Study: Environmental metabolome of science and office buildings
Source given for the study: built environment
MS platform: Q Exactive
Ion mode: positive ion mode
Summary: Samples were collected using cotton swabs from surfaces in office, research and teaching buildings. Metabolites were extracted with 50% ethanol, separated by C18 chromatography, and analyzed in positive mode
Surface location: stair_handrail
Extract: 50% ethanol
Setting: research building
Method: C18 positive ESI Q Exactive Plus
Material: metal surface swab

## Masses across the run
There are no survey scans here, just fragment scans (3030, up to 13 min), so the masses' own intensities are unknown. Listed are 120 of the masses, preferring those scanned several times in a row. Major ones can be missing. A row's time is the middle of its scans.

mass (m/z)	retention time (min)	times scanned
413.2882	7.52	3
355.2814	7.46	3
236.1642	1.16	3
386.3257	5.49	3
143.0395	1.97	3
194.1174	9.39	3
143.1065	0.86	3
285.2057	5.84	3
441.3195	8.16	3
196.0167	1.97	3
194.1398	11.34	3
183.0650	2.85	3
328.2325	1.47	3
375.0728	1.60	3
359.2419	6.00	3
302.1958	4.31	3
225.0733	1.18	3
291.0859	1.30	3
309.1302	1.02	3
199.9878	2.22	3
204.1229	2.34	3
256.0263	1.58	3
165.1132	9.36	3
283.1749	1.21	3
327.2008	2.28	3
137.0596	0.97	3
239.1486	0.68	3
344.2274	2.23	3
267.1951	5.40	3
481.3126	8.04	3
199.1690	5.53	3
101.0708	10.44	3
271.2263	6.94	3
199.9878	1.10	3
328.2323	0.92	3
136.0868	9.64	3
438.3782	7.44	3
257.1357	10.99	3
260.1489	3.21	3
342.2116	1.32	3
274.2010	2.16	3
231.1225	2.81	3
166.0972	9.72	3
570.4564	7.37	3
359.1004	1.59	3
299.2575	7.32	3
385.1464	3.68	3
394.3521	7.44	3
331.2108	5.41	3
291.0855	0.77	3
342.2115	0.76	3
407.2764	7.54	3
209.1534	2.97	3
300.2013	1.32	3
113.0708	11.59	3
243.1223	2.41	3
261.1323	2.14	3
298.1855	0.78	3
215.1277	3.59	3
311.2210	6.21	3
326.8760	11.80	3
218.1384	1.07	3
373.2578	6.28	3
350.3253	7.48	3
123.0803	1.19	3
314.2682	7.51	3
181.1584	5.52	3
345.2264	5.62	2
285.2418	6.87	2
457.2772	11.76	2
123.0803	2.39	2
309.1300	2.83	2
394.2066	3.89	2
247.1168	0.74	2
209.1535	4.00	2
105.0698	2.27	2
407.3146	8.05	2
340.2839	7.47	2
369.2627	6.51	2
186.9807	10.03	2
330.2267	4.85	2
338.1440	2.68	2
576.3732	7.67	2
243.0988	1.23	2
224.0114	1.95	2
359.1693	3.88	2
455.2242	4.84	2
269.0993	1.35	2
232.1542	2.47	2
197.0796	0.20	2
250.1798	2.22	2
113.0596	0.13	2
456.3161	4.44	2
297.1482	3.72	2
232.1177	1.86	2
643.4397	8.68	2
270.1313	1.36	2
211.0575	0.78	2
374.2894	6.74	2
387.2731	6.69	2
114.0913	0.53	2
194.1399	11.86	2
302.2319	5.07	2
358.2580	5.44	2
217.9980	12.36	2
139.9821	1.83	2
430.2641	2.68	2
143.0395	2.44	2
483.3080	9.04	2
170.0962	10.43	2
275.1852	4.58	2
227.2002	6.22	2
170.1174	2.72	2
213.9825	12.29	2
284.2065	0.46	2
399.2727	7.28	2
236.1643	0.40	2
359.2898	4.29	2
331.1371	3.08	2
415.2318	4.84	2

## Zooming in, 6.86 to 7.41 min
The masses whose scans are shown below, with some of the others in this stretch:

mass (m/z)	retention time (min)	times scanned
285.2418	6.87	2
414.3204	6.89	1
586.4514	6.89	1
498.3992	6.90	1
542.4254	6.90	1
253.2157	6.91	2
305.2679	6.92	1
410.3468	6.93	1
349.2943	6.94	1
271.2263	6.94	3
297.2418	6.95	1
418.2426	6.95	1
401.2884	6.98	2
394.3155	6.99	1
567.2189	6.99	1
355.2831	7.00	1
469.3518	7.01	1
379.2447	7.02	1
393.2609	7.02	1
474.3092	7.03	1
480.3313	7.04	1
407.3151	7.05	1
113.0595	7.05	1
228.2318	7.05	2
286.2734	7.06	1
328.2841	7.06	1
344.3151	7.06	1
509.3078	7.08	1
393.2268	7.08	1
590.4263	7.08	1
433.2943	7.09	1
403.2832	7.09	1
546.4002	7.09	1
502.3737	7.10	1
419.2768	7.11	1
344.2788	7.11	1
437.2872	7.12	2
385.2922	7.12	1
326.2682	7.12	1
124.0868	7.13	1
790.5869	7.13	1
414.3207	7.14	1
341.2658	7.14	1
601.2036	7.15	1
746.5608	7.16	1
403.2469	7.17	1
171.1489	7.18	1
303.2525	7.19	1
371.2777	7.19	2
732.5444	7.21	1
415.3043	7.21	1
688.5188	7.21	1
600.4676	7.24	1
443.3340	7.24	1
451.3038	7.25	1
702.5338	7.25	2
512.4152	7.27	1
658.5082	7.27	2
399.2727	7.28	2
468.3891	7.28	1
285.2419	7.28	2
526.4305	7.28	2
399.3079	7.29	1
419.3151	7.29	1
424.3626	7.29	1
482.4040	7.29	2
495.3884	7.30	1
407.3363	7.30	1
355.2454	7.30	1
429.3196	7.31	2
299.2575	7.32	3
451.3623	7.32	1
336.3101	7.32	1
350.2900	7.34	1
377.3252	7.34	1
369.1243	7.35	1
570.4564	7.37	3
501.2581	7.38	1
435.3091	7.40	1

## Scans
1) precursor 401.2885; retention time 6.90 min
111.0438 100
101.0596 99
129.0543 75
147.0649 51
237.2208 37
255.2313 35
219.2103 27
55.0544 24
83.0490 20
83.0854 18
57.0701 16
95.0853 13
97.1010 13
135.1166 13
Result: C22H41O6+; most likely C22H40O6 as [M+H]+. No structure assigned. Class: Fatty Acyls.
Assigned peaks:
255.2313 = C16H31O2+
237.2208 = C16H29O+
219.2103 = C16H27+
147.0649 = C6H11O4+
135.1166 = C10H15+
129.0543 = C6H9O3+
111.0438 = C6H7O2+
101.0596 = C5H9O2+
97.1010 = C7H13+
95.0853 = C7H11+
83.0854 = C6H11+
83.0490 = C5H7O+
57.0701 = C4H9+
55.0544 = C4H7+

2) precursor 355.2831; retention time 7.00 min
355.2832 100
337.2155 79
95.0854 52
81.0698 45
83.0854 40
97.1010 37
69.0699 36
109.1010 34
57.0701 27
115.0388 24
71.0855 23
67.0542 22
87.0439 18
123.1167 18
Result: Ion formula C21H39O4+; adduct and structure open. Class: Fatty Acyls.
Assigned peaks:
355.2832 = C21H39O4+ precursor
123.1167 = C9H15+
115.0388 = C5H7O3+
109.1010 = C8H13+
97.1010 = C7H13+
95.0854 = C7H11+
87.0439 = C4H7O2+
83.0854 = C6H11+
81.0698 = C6H9+
71.0855 = C5H11+
69.0699 = C5H9+
67.0542 = C5H7+
57.0701 = C4H9+

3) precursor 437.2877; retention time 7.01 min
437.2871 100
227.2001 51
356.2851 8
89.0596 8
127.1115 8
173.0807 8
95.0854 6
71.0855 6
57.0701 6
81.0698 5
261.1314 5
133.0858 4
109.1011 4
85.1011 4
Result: Low-mass fragments fit 173.0807 C8H13O4+, 133.0858 C6H13O3+, 127.1115 C8H15O+, 109.1011 C8H13+, 95.0854 C7H11+, 89.0596 C4H9O2+, 85.1011 C6H13+, 81.0698 C6H9+, 71.0855 C5H11+, 57.0701 C4H9+.

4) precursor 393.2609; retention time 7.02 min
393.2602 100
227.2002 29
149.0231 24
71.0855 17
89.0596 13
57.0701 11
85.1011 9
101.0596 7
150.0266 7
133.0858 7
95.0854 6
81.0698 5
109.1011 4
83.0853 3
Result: C21H38NaO5+; most likely C21H38O5 as [M+Na]+. No structure assigned.
Assigned peaks:
393.2602 = C21H38NaO5+ precursor
227.2002 = C14H27O2+
109.1011 = C8H13+
101.0596 = C5H9O2+
95.0854 = C7H11+
85.1011 = C6H13+
83.0853 = C6H11+
81.0698 = C6H9+
71.0855 = C5H11+
57.0701 = C4H9+

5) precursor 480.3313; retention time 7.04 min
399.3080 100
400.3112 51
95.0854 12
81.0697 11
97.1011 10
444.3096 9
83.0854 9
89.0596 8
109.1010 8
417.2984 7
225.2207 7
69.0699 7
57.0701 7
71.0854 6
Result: Ion formula C27H46NO6+; adduct and structure open.

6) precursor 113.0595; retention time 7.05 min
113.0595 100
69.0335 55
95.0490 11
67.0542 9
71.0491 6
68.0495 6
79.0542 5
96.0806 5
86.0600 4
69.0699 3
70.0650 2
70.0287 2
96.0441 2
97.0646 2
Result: Ion formula C6H9O2+; adduct and structure open.
Assigned peaks:
113.0595 = C6H9O2+ precursor
95.0490 = C6H7O+ loss of H2O
71.0491 = C4H7O+ loss of C2H2O
69.0699 = C5H9+ loss of CO2
69.0335 = C4H5O+ loss of C2H4O
67.0542 = C5H7+ loss of CH2O2
Chance of each structure for C6H10O3 [M+H-H2O]+:
38% (Hydroxyethyl)methacrylate, C=C(C)C(=O)OCCO
62% something else

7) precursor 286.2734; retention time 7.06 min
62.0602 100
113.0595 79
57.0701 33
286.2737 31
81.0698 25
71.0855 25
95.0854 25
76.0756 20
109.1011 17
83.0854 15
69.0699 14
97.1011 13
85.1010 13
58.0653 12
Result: NAE 15:0, C17H35NO2, [M+H]+; N-acylethanolamine by its class-specific fragments.
Assigned peaks:
286.2737 = C17H36NO2+ precursor
113.0595 = C6H9O2+
109.1011 = C8H13+
97.1011 = C7H13+
95.0854 = C7H11+
85.1010 = C6H13+
83.0854 = C6H11+
81.0698 = C6H9+
76.0756 = C3H10NO+
71.0855 = C5H11+
69.0699 = C5H9+
62.0602 = C2H8NO+
58.0653 = C3H8N+
57.0701 = C4H9+

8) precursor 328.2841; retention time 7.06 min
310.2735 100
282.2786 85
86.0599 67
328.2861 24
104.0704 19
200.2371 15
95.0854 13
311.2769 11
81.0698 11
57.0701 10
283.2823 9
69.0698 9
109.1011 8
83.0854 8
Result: C19H38NO3+; most likely C19H37NO3 as [M+H]+. No structure assigned.
Assigned peaks:
328.2861 = C19H38NO3+ precursor
310.2735 = C19H36NO2+ loss of H2O
282.2786 = C18H36NO+ loss of CH2O2
200.2371 = C13H30N+
109.1011 = C8H13+
104.0704 = C4H10NO2+
95.0854 = C7H11+
86.0599 = C4H8NO+
83.0854 = C6H11+
81.0698 = C6H9+
69.0698 = C5H9+
57.0701 = C4H9+

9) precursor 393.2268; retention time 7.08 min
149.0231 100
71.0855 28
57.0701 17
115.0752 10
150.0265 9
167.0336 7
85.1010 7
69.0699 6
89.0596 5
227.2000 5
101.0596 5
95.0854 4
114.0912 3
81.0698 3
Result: C22H33O6+; most likely C22H32O6 as [M+H]+. No structure assigned.
Assigned peaks:
227.2000 = C14H27O2+
167.0336 = C8H7O4+
149.0231 = C8H5O3+
115.0752 = C6H11O2+
101.0596 = C5H9O2+
85.1010 = C6H13+
71.0855 = C5H11+
69.0699 = C5H9+
57.0701 = C4H9+

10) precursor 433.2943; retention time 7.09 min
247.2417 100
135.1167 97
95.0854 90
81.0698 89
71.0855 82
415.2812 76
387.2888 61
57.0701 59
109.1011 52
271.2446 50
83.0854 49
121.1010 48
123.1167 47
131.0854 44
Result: Ion formula C26H41O5+; adduct and structure open.
Assigned peaks:
387.2888 = C25H39O3+ loss of CH2O2
247.2417 = C18H31+
135.1167 = C10H15+
131.0854 = C10H11+
123.1167 = C9H15+
121.1010 = C9H13+
109.1011 = C8H13+
95.0854 = C7H11+
83.0854 = C6H11+
81.0698 = C6H9+
71.0855 = C5H11+
57.0701 = C4H9+

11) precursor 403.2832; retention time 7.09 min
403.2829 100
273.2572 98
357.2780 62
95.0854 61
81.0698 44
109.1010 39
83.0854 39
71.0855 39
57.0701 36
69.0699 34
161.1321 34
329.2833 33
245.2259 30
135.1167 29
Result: Ion formula C25H39O4+; adduct and structure open.
Assigned peaks:
403.2829 = C25H39O4+ precursor
357.2780 = C24H37O2+ loss of CH2O2
329.2833 = C23H37O+ loss of C2H2O3
273.2572 = C20H33+
245.2259 = C18H29+
161.1321 = C12H17+
135.1167 = C10H15+
109.1010 = C8H13+
95.0854 = C7H11+
83.0854 = C6H11+
81.0698 = C6H9+
71.0855 = C5H11+
69.0699 = C5H9+
57.0701 = C4H9+

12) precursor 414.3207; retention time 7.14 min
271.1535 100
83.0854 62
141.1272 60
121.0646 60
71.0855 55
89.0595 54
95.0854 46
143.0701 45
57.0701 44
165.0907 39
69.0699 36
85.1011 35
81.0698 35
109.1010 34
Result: C23H44NO5+; most likely C23H40O5 as [M+NH4]+. No structure assigned.
Assigned peaks:
271.1535 = C14H23O5+
165.0907 = C10H13O2+
143.0701 = C7H11O3+
141.1272 = C9H17O+
121.0646 = C8H9O+
109.1010 = C8H13+
95.0854 = C7H11+
85.1011 = C6H13+
83.0854 = C6H11+
81.0698 = C6H9+
71.0855 = C5H11+
69.0699 = C5H9+
57.0701 = C4H9+
Chance of each structure for C23H40O5 [M+NH4]+:
7% Radiclonic acid, CCC(C)CC(C)CC(CO)CC(C)C=C(C)C=C(CC(C)C(=O)O)C(=O)O
93% something else

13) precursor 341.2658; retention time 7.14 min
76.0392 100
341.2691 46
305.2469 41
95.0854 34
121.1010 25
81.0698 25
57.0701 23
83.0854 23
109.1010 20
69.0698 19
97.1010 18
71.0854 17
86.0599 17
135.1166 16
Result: Ion formula C18H38NaO4+; adduct and structure open. Class: Organooxygen compounds. Another ion of the same compound would help confirm this.
Assigned peaks:
341.2691 = C18H38NaO4+ precursor
135.1166 = C10H15+
121.1010 = C9H13+
109.1010 = C8H13+
97.1010 = C7H13+
95.0854 = C7H11+
83.0854 = C6H11+
81.0698 = C6H9+
71.0854 = C5H11+
69.0698 = C5H9+
57.0701 = C4H9+

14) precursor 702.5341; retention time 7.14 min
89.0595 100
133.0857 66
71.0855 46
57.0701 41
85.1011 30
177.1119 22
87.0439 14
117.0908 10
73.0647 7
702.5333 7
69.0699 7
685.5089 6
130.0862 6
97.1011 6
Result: C35H76NO12+; most likely C35H72O12 as [M+NH4]+. No structure assigned. Class: Organooxygen compounds.
Assigned peaks:
702.5333 = C35H76NO12+ precursor
685.5089 = C35H73O12+ loss of NH3
177.1119 = C8H17O4+
133.0857 = C6H13O3+
117.0908 = C6H13O2+
97.1011 = C7H13+
89.0595 = C4H9O2+
87.0439 = C4H7O2+
85.1011 = C6H13+
73.0647 = C4H9O+
71.0855 = C5H11+
69.0699 = C5H9+
57.0701 = C4H9+

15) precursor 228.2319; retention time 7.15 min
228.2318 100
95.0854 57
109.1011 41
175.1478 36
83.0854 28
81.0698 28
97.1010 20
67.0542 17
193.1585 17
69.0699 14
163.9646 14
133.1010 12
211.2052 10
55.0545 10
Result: C14H30NO+; most likely C14H29NO as [M+H]+. No structure assigned.
Assigned peaks:
228.2318 = C14H30NO+ precursor
211.2052 = C14H27O+ loss of NH3
109.1011 = C8H13+
97.1010 = C7H13+
95.0854 = C7H11+
83.0854 = C6H11+
81.0698 = C6H9+
69.0699 = C5H9+
67.0542 = C5H7+
55.0545 = C4H7+
Chance of each structure for C14H29NO [M+H]+:
27% 2-aminotetradec-3-en-1-ol, CCCCCCCCCCC=CC(N)CO
73% something else

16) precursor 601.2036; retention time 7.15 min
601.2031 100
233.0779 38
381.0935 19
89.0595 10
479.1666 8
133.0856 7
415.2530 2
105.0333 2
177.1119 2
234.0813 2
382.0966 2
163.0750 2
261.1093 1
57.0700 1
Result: C32H34NaO10+; most likely C32H34O10 as [M+Na]+. No structure assigned. Another ion of the same compound would help confirm this.
Assigned peaks:
601.2031 = C32H34NaO10+ precursor
479.1666 = C25H28NaO8+
381.0935 = C19H18NaO7+
233.0779 = C11H14NaO4+
177.1119 = C8H17O4+
163.0750 = C10H11O2+
133.0856 = C6H13O3+
105.0333 = C7H5O+
89.0595 = C4H9O2+

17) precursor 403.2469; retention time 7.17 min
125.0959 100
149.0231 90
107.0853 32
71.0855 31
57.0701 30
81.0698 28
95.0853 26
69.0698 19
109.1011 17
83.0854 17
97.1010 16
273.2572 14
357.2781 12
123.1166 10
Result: C24H35O5+; most likely C24H34O5 as [M+H]+. No structure assigned. Class: Benzene and substituted derivatives.
Assigned peaks:
273.2572 = C20H33+
149.0231 = C8H5O3+
125.0959 = C8H13O+
123.1166 = C9H15+
109.1011 = C8H13+
107.0853 = C8H11+
97.1010 = C7H13+
95.0853 = C7H11+
83.0854 = C6H11+
81.0698 = C6H9+
71.0855 = C5H11+
69.0698 = C5H9+
57.0701 = C4H9+

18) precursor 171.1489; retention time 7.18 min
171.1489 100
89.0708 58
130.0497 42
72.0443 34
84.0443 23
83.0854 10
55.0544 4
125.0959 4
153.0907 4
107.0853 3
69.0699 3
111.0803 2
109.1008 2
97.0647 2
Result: C9H19N2O+; most likely C9H18N2O as [M+H]+. No structure assigned.
Assigned peaks:
171.1489 = C9H19N2O+ precursor
125.0959 = C8H13O+ loss of CH6N2
111.0803 = C7H11O+ loss of C2H8N2
109.1008 = C8H13+ loss of CH6N2O
107.0853 = C8H11+
89.0708 = C3H9N2O+ loss of C6H10
84.0443 = C4H6NO+ loss of C5H13N
83.0854 = C6H11+ loss of C3H8N2O
72.0443 = C3H6NO+ loss of C6H13N
69.0699 = C5H9+
55.0544 = C4H7+
Chance of each structure for C9H18N2O [M+H]+:
14% 3-Cyclohexyl-1,1-dimethylurea, CN(C)C(=O)NC1CCCCC1
86% something else

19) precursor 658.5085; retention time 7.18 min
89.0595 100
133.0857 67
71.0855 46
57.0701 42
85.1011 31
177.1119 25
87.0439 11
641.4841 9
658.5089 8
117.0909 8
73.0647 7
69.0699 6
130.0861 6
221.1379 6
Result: Ion formula C33H72NO11+; adduct and structure open. Class: Organooxygen compounds.
Assigned peaks:
658.5089 = C33H72NO11+ precursor
641.4841 = C33H69O11+ loss of NH3
221.1379 = C10H21O5+
177.1119 = C8H17O4+
133.0857 = C6H13O3+
117.0909 = C6H13O2+
89.0595 = C4H9O2+
87.0439 = C4H7O2+
85.1011 = C6H13+
73.0647 = C4H9O+
71.0855 = C5H11+
69.0699 = C5H9+
57.0701 = C4H9+

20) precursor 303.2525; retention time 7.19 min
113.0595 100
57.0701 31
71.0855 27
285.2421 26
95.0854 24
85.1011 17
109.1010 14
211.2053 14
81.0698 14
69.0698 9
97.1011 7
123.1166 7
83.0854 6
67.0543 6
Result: C17H35O4+; most likely C17H34O4 as [M+H]+. No structure assigned.
Assigned peaks:
285.2421 = C17H33O3+ loss of H2O
211.2053 = C14H27O+ loss of C3H8O3
123.1166 = C9H15+
113.0595 = C6H9O2+
109.1010 = C8H13+
97.1011 = C7H13+
95.0854 = C7H11+
85.1011 = C6H13+
83.0854 = C6H11+
81.0698 = C6H9+
71.0855 = C5H11+
69.0698 = C5H9+
67.0543 = C5H7+
57.0701 = C4H9+

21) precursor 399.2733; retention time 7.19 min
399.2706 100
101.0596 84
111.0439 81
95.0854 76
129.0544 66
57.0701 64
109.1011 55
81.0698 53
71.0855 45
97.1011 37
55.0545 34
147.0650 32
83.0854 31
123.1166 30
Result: Low-mass fragments fit 147.0650 C6H11O4+, 129.0544 C6H9O3+, 123.1166 C9H15+, 111.0439 C6H7O2+, 109.1011 C8H13+, 101.0596 C5H9O2+, 97.1011 C7H13+, 95.0854 C7H11+, 83.0854 C6H11+, 81.0698 C6H9+, 71.0855 C5H11+, 57.0701 C4H9+, 55.0545 C4H7+.

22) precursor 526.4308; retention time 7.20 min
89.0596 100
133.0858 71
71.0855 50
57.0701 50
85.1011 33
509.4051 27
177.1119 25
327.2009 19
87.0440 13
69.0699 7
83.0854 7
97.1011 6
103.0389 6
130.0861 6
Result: [M+NH4]+ of C27H56O8; a weak lead is CCCCCCCCCCCCCOCCOCCOCCOCCOCCOCCOCCO or something close to it. Class: Organooxygen compounds.
Assigned peaks:
509.4051 = C27H57O8+ loss of NH3
327.2009 = C14H31O8+
103.0389 = C4H7O3+
97.1011 = C7H13+
87.0440 = C4H7O2+
85.1011 = C6H13+
83.0854 = C6H11+
71.0855 = C5H11+
69.0699 = C5H9+
57.0701 = C4H9+

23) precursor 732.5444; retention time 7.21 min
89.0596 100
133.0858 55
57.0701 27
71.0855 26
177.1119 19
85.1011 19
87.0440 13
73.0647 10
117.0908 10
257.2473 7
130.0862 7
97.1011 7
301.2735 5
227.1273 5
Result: C36H78NO13+; most likely C36H74O13 as [M+NH4]+. No structure assigned. Class: Organooxygen compounds.
Assigned peaks:
301.2735 = C18H37O3+
257.2473 = C16H33O2+
227.1273 = C12H19O4+
177.1119 = C8H17O4+
133.0858 = C6H13O3+
117.0908 = C6H13O2+
97.1011 = C7H13+
89.0596 = C4H9O2+
87.0440 = C4H7O2+
85.1011 = C6H13+
73.0647 = C4H9O+
71.0855 = C5H11+
57.0701 = C4H9+
Chance of each structure for C36H74O13 [M+NH4]+:
46% CCCCCCCCCCCCOCCOCCOCCOCCOCCOCCOCCOCCOCCOCCOCCOCCO
54% something else

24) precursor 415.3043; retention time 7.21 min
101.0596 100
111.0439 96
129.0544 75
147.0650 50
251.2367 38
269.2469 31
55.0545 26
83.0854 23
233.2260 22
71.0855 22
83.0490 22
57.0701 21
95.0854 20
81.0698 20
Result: Tentative composition C23H43O6+.
Assigned peaks:
269.2469 = C17H33O2+
251.2367 = C17H31O+
233.2260 = C17H29+
147.0650 = C6H11O4+
129.0544 = C6H9O3+
111.0439 = C6H7O2+
101.0596 = C5H9O2+
95.0854 = C7H11+
83.0854 = C6H11+
83.0490 = C5H7O+
81.0698 = C6H9+
71.0855 = C5H11+
57.0701 = C4H9+
55.0545 = C4H7+

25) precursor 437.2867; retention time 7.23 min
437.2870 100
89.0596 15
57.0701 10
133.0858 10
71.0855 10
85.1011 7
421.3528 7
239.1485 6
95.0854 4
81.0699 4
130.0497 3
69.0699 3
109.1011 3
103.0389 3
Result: Low-mass fragments fit 133.0858 C6H13O3+, 130.0497 C5H8NO3+, 109.1011 C8H13+, 103.0389 C4H7O3+, 95.0854 C7H11+, 89.0596 C4H9O2+, 85.1011 C6H13+, 81.0699 C6H9+, 71.0855 C5H11+, 69.0699 C5H9+, 57.0701 C4H9+.

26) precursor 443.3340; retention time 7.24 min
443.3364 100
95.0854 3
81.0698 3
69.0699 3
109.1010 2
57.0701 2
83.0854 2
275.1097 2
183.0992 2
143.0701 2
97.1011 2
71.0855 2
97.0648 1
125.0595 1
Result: Low-mass fragments fit 143.0701 C7H11O3+, 125.0595 C7H9O2+, 109.1010 C8H13+, 97.1011 C7H13+, 97.0648 C6H9O+, 95.0854 C7H11+, 83.0854 C6H11+, 81.0698 C6H9+, 71.0855 C5H11+, 69.0699 C5H9+, 57.0701 C4H9+.

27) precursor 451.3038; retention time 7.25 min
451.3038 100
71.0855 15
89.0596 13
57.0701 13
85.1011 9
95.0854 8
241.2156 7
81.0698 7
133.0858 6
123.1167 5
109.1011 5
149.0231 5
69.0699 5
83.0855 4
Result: Tentative composition C24H44NaO6+. Another ion of the same compound would help confirm this.
Assigned peaks:
451.3038 = C24H44NaO6+ precursor
241.2156 = C15H29O2+
149.0231 = C8H5O3+
123.1167 = C9H15+
109.1011 = C8H13+
95.0854 = C7H11+
85.1011 = C6H13+
83.0855 = C6H11+
81.0698 = C6H9+
71.0855 = C5H11+
69.0699 = C5H9+
57.0701 = C4H9+

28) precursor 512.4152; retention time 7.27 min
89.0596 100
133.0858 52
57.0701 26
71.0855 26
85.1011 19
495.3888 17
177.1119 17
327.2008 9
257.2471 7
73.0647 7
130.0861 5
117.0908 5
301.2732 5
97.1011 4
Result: [M+NH4]+ of C26H54O8; a weak lead is Dodecylheptaglycol, CCCCCCCCCCCCOCCOCCOCCOCCOCCOCCOCCO or something close to it. Class: Organooxygen compounds.
Assigned peaks:
495.3888 = C26H55O8+ loss of NH3
327.2008 = C14H31O8+
257.2471 = C16H33O2+
177.1119 = C8H17O4+
133.0858 = C6H13O3+
117.0908 = C6H13O2+
97.1011 = C7H13+
89.0596 = C4H9O2+
85.1011 = C6H13+
73.0647 = C4H9O+
71.0855 = C5H11+
57.0701 = C4H9+

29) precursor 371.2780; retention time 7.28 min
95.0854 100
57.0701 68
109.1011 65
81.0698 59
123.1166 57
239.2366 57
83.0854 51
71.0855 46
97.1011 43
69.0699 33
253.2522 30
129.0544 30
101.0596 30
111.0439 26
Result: Formula only (level 4): ion C21H39O5+; adduct uncertain.
Assigned peaks:
253.2522 = C17H33O+
239.2366 = C16H31O+
129.0544 = C6H9O3+
123.1166 = C9H15+
111.0439 = C6H7O2+
109.1011 = C8H13+
101.0596 = C5H9O2+
97.1011 = C7H13+
95.0854 = C7H11+
83.0854 = C6H11+
81.0698 = C6H9+
71.0855 = C5H11+
69.0699 = C5H9+
57.0701 = C4H9+

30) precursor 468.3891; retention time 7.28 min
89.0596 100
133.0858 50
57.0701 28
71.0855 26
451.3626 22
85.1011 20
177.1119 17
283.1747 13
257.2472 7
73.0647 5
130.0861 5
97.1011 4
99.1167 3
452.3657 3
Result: [M+NH4]+ of C24H50O7; a weak lead is Hexaethylene glycol monododecyl ether, CCCCCCCCCCCCOCCOCCOCCOCCOCCOCCO or something close to it. Class: Organooxygen compounds.
Assigned peaks:
451.3626 = C24H51O7+ loss of NH3
283.1747 = C12H27O7+
257.2472 = C16H33O2+
97.1011 = C7H13+
85.1011 = C6H13+
73.0647 = C4H9O+
71.0855 = C5H11+
57.0701 = C4H9+

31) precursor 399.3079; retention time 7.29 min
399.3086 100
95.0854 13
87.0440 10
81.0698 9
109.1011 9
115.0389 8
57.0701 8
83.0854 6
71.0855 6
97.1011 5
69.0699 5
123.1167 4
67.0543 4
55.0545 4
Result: Tentative composition C21H44NaO5+. A better scan would help confirm this.
Assigned peaks:
399.3086 = C21H44NaO5+ precursor
123.1167 = C9H15+
115.0389 = C5H7O3+
109.1011 = C8H13+
97.1011 = C7H13+
95.0854 = C7H11+
87.0440 = C4H7O2+
83.0854 = C6H11+
81.0698 = C6H9+
71.0855 = C5H11+
69.0699 = C5H9+
67.0543 = C5H7+
57.0701 = C4H9+
55.0545 = C4H7+

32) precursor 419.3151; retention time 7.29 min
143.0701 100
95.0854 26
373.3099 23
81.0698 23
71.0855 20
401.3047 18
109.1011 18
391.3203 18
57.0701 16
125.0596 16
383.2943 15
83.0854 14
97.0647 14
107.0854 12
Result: Ion formula C26H43O4+; adduct and structure open.
Assigned peaks:
401.3047 = C26H41O3+ loss of H2O
391.3203 = C25H43O3+ loss of CO
383.2943 = C26H39O2+ loss of 2 H2O
373.3099 = C25H41O2+ loss of CH2O2
143.0701 = C7H11O3+
125.0596 = C7H9O2+
109.1011 = C8H13+
107.0854 = C8H11+
97.0647 = C6H9O+
95.0854 = C7H11+
83.0854 = C6H11+
81.0698 = C6H9+
71.0855 = C5H11+
57.0701 = C4H9+

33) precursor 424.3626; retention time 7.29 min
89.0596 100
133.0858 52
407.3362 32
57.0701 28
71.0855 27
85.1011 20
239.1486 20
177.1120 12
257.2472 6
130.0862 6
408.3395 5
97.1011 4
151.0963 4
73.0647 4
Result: [M+NH4]+ of C22H46O6; a weak lead is Laureth-5, CCCCCCCCCCCCOCCOCCOCCOCCOCCO or something close to it. Class: Organooxygen compounds.
Assigned peaks:
407.3362 = C22H47O6+ loss of NH3
239.1486 = C10H23O6+
151.0963 = C6H15O4+
97.1011 = C7H13+
85.1011 = C6H13+
73.0647 = C4H9O+
71.0855 = C5H11+
57.0701 = C4H9+

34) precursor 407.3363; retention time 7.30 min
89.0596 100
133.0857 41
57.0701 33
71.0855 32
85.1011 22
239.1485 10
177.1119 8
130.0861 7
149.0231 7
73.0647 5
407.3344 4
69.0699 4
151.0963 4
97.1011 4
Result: Appears at about the same time as scan 33, and the two masses fit one molecule, C22H46O6, as [M+NH4]+ there and [M+H]+ here. Neutral formula C22H46O6 ([M+H]+); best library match Laureth-5, SMILES CCCCCCCCCCCCOCCOCCOCCOCCOCCO. Branching and double-bond position are not determined by this spectrum. Class: Organic oxygen compounds > Organooxygen compounds.
Assigned peaks:
407.3344 = C22H47O6+ precursor
239.1485 = C10H23O6+
151.0963 = C6H15O4+
97.1011 = C7H13+
85.1011 = C6H13+
73.0647 = C4H9O+
71.0855 = C5H11+
69.0699 = C5H9+
57.0701 = C4H9+

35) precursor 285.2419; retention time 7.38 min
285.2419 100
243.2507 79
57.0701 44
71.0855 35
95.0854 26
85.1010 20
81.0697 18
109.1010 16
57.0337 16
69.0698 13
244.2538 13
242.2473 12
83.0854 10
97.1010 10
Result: Ion formula C17H33O3+; adduct and structure open. A better scan would help confirm this.
Assigned peaks:
285.2419 = C17H33O3+ precursor
109.1010 = C8H13+
97.1010 = C7H13+
95.0854 = C7H11+
85.1010 = C6H13+
83.0854 = C6H11+
81.0697 = C6H9+
71.0855 = C5H11+
69.0698 = C5H9+
57.0701 = C4H9+
57.0337 = C3H5O+

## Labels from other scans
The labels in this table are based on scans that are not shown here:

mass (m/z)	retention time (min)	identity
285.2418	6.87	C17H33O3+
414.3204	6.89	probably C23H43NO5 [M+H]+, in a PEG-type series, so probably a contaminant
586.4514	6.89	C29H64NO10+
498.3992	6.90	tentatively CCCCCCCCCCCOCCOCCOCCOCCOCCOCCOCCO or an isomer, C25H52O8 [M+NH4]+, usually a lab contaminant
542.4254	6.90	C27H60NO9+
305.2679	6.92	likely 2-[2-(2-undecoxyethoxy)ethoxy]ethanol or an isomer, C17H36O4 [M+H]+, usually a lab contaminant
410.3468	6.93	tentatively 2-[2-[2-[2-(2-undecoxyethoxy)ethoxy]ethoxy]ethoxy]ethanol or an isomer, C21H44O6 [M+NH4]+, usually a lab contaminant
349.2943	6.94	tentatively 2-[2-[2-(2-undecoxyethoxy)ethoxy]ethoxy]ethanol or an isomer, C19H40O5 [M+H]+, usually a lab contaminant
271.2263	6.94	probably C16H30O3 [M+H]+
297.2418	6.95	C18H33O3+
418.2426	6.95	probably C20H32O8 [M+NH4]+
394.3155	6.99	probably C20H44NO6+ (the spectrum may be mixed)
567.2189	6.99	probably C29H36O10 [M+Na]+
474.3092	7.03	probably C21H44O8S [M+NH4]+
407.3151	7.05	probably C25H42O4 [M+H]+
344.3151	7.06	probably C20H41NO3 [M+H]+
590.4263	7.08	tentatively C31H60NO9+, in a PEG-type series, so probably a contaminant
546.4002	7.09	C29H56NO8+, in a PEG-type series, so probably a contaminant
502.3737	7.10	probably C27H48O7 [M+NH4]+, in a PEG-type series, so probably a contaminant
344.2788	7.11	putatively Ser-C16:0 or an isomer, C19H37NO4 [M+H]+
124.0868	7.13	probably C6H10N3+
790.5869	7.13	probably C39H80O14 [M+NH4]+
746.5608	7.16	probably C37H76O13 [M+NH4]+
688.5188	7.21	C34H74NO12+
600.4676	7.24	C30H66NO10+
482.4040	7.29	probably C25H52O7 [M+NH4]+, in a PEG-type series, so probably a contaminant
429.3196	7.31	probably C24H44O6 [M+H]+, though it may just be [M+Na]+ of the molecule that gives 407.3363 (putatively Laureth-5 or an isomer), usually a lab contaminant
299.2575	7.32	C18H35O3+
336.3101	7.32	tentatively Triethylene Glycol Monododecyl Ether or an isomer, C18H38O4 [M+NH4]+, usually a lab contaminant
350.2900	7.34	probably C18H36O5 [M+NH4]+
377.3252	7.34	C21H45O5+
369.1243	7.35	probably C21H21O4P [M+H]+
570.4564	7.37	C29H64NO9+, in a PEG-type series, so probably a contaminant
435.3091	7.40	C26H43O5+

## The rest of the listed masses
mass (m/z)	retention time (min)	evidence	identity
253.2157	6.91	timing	probably [M+H-H2O]+ of the molecule that gives 271.2263 (C16H30O3)
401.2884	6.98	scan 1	probably C22H40O6 [M+H]+
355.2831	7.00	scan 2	C21H39O4+
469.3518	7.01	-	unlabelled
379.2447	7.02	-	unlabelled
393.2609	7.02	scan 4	probably C21H38O5 [M+Na]+
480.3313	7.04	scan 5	probably C27H46NO6+
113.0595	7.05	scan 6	C6H9O2+
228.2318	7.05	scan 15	probably C14H29NO [M+H]+
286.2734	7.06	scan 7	NAE 15:0, C17H35NO2 [M+H]+
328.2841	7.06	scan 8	probably C19H37NO3 [M+H]+
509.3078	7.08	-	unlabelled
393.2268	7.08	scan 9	probably C22H32O6 [M+H]+
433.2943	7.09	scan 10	C26H41O5+
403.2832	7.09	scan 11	C25H39O4+
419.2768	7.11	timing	probably [M+Na]+ of the molecule that gives 414.3207 (C23H40O5), in a PEG-type series, so probably a contaminant
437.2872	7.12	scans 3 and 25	unlabelled
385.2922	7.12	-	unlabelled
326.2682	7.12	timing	probably [M+H-H2O]+ of the molecule that gives 344.2788 (putatively Ser-C16:0 or an isomer)
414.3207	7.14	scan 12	probably C23H40O5 [M+NH4]+, in a PEG-type series, so probably a contaminant
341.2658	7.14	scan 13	probably C18H38NaO4+
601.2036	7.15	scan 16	probably C32H34O10 [M+Na]+
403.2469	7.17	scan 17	probably C24H34O5 [M+H]+
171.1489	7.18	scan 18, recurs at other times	probably C9H18N2O [M+H]+ (perhaps background, or a peak's tail)
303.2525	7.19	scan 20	probably C17H34O4 [M+H]+
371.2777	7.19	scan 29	C21H39O5+
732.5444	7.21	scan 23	probably C36H74O13 [M+NH4]+
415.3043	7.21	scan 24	tentatively C23H43O6+
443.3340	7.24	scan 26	unlabelled
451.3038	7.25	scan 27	tentatively C24H44NaO6+
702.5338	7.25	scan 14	probably C35H72O12 [M+NH4]+
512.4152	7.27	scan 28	tentatively Dodecylheptaglycol or an isomer, C26H54O8 [M+NH4]+, usually a lab contaminant
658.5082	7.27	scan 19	C33H72NO11+
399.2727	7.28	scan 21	unlabelled
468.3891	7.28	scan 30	tentatively Hexaethylene glycol monododecyl ether or an isomer, C24H50O7 [M+NH4]+, usually a lab contaminant
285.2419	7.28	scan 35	probably C17H33O3+
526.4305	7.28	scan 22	tentatively CCCCCCCCCCCCCOCCOCCOCCOCCOCCOCCOCCO or an isomer, C27H56O8 [M+NH4]+, usually a lab contaminant
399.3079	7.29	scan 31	tentatively C21H44NaO5+
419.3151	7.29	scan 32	C26H43O4+
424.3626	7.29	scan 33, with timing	probably [M+NH4]+ of the molecule that gives 407.3363 (putatively Laureth-5 or an isomer), usually a lab contaminant
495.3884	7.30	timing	probably [M+H]+ of the molecule that gives 512.4152 (tentatively Dodecylheptaglycol or an isomer), usually a lab contaminant
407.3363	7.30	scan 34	putatively Laureth-5 or an isomer, C22H46O6 [M+H]+, usually a lab contaminant
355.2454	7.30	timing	probably [M+Na]+ of the molecule that gives 350.2900 (C18H36O5)
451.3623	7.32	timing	probably [M+H]+ of the molecule that gives 468.3891 (tentatively Hexaethylene glycol monododecyl ether or an isomer), usually a lab contaminant
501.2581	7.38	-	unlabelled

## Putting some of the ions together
- At 6.94 min, 2 masses probably come from one molecule, C16H30O3: 271.2263 [M+H]+ and 253.2157 [M+H-H2O]+.
- At 7.11 min, 2 masses probably come from one molecule, putatively Ser-C16:0 or an isomer (C19H37NO4): 344.2788 [M+H]+ and 326.2682 [M+H-H2O]+.
- At 7.14 min, 2 masses probably come from one molecule, C23H40O5, in a PEG-type series, so probably a contaminant: 414.3207 [M+NH4]+ and 419.2768 [M+Na]+.
- At 7.27 min, 2 masses probably come from one molecule, tentatively Dodecylheptaglycol or an isomer (C26H54O8), usually a lab contaminant: 512.4152 [M+NH4]+ and 495.3884 [M+H]+.
- At 7.28 min, 2 masses probably come from one molecule, tentatively Hexaethylene glycol monododecyl ether or an isomer (C24H50O7), usually a lab contaminant: 468.3891 [M+NH4]+ and 451.3623 [M+H]+.
- At 7.30 min, 2 masses probably come from one molecule, putatively Laureth-5 or an isomer (C22H46O6), usually a lab contaminant: 407.3363 [M+H]+ and 424.3626 [M+NH4]+.
- At 7.34 min, 2 masses probably come from one molecule, C18H36O5: 350.2900 [M+NH4]+ and 355.2454 [M+Na]+.